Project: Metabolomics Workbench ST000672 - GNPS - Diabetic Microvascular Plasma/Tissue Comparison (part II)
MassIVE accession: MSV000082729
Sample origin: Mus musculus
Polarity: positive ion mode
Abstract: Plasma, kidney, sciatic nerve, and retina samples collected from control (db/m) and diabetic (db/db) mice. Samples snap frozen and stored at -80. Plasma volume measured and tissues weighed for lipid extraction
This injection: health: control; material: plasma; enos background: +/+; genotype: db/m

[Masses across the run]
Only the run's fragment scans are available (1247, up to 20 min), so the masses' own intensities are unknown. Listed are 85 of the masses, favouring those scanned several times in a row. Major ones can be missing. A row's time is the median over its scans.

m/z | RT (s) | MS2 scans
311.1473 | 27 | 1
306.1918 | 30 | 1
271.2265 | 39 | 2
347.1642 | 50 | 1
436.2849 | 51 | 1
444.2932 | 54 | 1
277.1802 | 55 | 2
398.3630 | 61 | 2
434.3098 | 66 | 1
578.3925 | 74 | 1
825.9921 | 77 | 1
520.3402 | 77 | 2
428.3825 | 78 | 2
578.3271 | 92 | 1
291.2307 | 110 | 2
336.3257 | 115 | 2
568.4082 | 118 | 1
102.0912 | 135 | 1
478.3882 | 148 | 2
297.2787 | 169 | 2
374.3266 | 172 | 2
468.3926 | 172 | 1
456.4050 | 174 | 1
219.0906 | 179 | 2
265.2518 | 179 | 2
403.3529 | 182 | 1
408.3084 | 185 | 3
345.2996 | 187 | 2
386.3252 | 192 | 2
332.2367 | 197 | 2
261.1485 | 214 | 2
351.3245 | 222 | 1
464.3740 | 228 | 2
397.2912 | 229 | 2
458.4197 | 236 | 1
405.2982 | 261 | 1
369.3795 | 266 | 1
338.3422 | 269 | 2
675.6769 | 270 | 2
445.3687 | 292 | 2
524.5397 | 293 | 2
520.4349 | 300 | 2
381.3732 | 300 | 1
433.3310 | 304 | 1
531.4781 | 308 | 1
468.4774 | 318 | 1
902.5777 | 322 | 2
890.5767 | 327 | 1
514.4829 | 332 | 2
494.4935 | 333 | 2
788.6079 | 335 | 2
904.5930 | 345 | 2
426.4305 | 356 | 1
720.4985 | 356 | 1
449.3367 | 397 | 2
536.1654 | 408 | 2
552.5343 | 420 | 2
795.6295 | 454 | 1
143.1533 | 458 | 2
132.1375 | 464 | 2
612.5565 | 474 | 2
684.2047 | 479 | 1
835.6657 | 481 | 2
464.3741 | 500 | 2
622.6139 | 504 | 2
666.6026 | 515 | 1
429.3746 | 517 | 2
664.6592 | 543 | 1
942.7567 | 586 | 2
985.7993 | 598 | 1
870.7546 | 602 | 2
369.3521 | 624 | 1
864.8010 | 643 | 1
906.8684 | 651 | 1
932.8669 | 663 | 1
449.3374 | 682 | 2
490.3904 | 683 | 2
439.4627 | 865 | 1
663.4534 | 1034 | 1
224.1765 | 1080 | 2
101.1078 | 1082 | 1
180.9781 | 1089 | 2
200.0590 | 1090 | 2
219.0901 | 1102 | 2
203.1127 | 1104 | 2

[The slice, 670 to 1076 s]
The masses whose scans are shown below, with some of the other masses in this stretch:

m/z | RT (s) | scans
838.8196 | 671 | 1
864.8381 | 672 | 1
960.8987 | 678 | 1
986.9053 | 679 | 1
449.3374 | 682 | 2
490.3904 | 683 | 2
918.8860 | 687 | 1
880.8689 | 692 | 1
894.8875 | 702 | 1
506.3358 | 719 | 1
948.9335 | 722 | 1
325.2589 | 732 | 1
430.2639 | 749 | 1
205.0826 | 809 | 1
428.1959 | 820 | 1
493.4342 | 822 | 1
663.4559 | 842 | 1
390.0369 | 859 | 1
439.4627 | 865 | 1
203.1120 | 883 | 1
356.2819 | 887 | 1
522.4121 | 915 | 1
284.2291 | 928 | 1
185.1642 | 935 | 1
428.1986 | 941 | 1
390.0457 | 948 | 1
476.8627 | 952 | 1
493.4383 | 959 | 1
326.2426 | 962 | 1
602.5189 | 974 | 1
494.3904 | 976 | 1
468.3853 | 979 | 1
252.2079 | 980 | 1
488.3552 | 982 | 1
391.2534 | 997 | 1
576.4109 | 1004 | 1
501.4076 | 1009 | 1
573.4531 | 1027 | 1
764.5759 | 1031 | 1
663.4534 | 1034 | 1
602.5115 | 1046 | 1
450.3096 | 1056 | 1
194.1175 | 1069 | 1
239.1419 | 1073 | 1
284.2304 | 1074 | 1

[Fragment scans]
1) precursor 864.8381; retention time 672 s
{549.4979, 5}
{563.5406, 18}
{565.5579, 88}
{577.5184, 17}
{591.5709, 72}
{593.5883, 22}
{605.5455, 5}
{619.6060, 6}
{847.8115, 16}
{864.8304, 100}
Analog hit: TG O-50:1 | [M+NH4]+ | delta +28.0313 | +C2H4. Ion C55H110NO5+, neutral C55H106O5. The scaffold is a hypothesis.
Peak assignments: 563.5406 C37H71O3+; 565.5579 C37H73O3+; 591.5709 C39H75O3+; 593.5883 C39H77O3+; 619.6060 C41H79O3+; 847.8115 C55H107O5+ (NH3 lost)

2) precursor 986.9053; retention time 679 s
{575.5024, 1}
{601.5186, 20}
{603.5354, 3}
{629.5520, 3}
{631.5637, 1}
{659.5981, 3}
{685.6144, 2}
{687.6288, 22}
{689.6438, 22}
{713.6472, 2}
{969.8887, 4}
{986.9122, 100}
Ion formula probably C63H120NO6+.
Peak assignments: 575.5024 C37H67O4+; 601.5186 C39H69O4+; 603.5354 C39H71O4+; 629.5520 C41H73O4+; 631.5637 C41H75O4+; 659.5981 C43H79O4+; 685.6144 C45H81O4+; 687.6288 C45H83O4+; 689.6438 C45H85O4+; 713.6472 C47H85O4+; 969.8887 C63H117O6+ (NH3 lost); 986.9122 C63H120NO6+ precursor

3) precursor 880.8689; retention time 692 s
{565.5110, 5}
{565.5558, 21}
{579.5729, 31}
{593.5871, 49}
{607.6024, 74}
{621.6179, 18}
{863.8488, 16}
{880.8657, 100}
Likely formula C56H110O5 ([M+NH4]+, ion C56H114NO5+). Class: Glycerolipids.
Peak assignments: 565.5558 C37H73O3+; 579.5729 C38H75O3+; 593.5871 C39H77O3+; 607.6024 C40H79O3+; 621.6179 C41H81O3+; 863.8488 C56H111O5+ (NH3 lost); 880.8657 C56H114NO5+ precursor

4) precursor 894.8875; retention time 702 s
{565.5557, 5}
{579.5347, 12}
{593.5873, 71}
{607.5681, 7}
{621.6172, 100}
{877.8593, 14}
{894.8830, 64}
Ion formula probably C57H116NO5+.
Peak assignments: 565.5557 C37H73O3+; 593.5873 C39H77O3+; 621.6172 C41H81O3+; 877.8593 C57H113O5+ (NH3 lost); 894.8830 C57H116NO5+ precursor

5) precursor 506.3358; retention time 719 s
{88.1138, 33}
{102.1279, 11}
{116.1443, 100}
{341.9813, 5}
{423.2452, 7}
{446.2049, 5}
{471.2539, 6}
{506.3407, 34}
Fragments with one fitting formula: 116.1443 C7H18N+, 102.1279 C6H16N+. No confident formula. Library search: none.

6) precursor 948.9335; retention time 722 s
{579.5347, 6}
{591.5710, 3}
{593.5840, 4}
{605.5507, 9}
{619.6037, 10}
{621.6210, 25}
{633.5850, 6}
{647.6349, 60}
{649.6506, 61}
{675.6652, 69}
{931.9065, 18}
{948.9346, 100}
Ion formula probably C61H122NO5+.
Peak assignments: 579.5347 C37H71O4+; 591.5710 C39H75O3+; 619.6037 C41H79O3+; 621.6210 C41H81O3+; 647.6349 C43H83O3+; 649.6506 C43H85O3+; 675.6652 C45H87O3+; 931.9065 C61H119O5+ (NH3 lost); 948.9346 C61H122NO5+ precursor

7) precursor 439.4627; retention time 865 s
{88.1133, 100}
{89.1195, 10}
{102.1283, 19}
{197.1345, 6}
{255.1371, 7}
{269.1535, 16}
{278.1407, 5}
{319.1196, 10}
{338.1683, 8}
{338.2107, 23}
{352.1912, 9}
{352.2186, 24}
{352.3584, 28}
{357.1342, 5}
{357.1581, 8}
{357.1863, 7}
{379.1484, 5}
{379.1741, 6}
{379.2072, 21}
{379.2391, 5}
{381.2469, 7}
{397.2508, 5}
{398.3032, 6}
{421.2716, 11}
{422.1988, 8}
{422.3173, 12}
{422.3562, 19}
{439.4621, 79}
Ion formula probably C28H59N2O+.
Peak assignments: 88.1133 C5H14N+; 102.1283 C6H16N+; 352.3584 C23H46NO+ (C5H13N lost); 439.4621 C28H59N2O+ precursor

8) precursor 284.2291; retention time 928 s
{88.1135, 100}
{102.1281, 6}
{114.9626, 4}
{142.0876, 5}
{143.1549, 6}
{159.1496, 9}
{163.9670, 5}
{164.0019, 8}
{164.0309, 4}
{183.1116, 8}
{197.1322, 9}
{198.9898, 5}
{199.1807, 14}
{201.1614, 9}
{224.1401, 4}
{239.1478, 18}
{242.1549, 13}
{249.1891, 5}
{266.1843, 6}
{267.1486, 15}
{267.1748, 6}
Fragments with one fitting formula: 102.1281 C6H16N+. No confident formula. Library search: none.

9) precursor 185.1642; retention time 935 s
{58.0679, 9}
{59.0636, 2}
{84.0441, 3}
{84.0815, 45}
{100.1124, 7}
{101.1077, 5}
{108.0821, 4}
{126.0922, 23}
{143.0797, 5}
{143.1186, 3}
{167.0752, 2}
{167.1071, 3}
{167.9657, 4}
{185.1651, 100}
Ion formula probably C10H21N2O+.
Peak assignments: 84.0441 C4H6NO+; 84.0815 C5H10N+; 100.1124 C6H14N+ (C4H7NO lost); 101.1077 C5H13N2+ (C5H8O lost); 108.0821 C7H10N+; 126.0922 C7H12NO+ (C3H9N lost); 143.1186 C7H15N2O+ (C3H6 lost); 185.1651 C10H21N2O+ precursor

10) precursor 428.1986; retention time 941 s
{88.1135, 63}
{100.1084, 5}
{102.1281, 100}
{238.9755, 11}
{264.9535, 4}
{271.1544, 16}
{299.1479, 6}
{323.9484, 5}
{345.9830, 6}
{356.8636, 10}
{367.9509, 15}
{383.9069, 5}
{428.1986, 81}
Fragments with one fitting formula: 102.1281 C6H16N+, 88.1135 C5H14N+. No confident formula. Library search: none.

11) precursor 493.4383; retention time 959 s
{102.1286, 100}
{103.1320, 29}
Fragments with one fitting formula: 102.1286 C6H16N+. Ranked ion formulas (unconfirmed): C30H57N2O3+ 0.13. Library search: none.

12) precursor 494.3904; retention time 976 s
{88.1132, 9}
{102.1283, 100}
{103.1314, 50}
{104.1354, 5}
Fragments with one fitting formula: 102.1283 C6H16N+, 88.1132 C5H14N+. No confident formula. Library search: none.

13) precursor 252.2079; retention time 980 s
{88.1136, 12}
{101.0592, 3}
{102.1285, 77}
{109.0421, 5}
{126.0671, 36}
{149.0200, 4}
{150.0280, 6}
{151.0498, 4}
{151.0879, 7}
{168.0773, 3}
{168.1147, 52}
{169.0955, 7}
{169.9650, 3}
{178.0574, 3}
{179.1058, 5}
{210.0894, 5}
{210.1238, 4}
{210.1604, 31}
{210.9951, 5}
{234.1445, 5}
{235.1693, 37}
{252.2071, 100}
Precursor loses C3H6 to 210.1604. Fragments with one fitting formula: 102.1285 C6H16N+, 88.1136 C5H14N+. Ranked ion formulas (unconfirmed): C14H26N3O+ 0.35. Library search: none.

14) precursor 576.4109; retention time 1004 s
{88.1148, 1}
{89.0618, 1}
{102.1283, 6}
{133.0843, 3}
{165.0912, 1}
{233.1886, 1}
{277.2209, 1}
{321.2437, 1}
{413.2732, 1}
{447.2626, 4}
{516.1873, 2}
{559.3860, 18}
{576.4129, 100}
Composition C30H58NO9+; not identified further.
Peak assignments: 165.0912 C10H13O2+; 413.2732 C19H41O9+; 447.2626 C22H39O9+; 559.3860 C30H55O9+ (NH3 lost); 576.4129 C30H58NO9+ precursor

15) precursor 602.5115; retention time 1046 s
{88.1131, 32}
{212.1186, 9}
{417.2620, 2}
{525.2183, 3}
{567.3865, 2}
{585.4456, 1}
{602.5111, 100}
Fragments with one fitting formula: 88.1131 C5H14N+. Ranked ion formulas (unconfirmed): C38H68NO4+ 0.13. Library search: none.

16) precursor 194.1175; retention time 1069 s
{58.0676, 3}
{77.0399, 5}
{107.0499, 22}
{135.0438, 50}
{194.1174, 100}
Composition C11H16NO2+; not identified further.
Peak assignments: 77.0399 C6H5+; 107.0499 C7H7O+ (C4H9NO lost); 135.0438 C8H7O2+ (C3H9N lost); 194.1174 C11H16NO2+ precursor

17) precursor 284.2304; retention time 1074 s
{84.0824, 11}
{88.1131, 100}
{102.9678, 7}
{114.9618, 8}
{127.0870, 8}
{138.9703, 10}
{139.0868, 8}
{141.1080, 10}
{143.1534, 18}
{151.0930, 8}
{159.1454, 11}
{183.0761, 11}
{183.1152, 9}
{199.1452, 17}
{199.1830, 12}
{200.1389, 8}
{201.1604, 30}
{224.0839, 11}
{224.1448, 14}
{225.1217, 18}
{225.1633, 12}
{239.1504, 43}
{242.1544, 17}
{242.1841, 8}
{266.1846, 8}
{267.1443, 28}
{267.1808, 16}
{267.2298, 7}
Fragments with one fitting formula: 88.1131 C5H14N+. No confident formula. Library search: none.

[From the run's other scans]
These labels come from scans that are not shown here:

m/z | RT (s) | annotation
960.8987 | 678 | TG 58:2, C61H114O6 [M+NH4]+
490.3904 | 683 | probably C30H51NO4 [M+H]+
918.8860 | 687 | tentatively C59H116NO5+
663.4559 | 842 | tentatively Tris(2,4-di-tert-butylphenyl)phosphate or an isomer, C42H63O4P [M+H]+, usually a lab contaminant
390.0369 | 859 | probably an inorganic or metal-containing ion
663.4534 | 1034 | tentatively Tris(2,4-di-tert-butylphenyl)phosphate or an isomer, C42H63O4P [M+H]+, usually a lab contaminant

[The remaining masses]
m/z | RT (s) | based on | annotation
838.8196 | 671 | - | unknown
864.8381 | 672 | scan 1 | probably C55H106O5 [M+NH4]+
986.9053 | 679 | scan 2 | tentatively C63H120NO6+
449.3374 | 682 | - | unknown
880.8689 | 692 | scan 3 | probably C56H110O5 [M+NH4]+
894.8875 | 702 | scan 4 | tentatively C57H116NO5+
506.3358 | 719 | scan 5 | unknown
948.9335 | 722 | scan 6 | tentatively C61H122NO5+
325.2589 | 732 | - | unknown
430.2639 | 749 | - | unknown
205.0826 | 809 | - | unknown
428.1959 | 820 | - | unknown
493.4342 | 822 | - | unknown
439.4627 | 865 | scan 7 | tentatively C28H59N2O+
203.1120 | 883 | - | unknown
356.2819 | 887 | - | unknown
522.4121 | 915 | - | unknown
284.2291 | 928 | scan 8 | unknown
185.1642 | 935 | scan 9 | tentatively C10H21N2O+
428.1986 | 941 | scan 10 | unknown
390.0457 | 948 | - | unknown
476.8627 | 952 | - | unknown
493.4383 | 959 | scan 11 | unknown
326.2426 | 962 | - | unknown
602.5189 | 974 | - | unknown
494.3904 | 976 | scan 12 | unknown
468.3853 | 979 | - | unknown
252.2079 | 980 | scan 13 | unknown
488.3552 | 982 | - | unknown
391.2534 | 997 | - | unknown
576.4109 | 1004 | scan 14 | C30H58NO9+
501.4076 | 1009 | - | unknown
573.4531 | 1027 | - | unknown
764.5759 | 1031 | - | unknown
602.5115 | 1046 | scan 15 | unknown
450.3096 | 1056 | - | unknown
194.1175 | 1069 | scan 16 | C11H16NO2+
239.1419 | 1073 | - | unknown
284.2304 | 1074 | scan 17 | unknown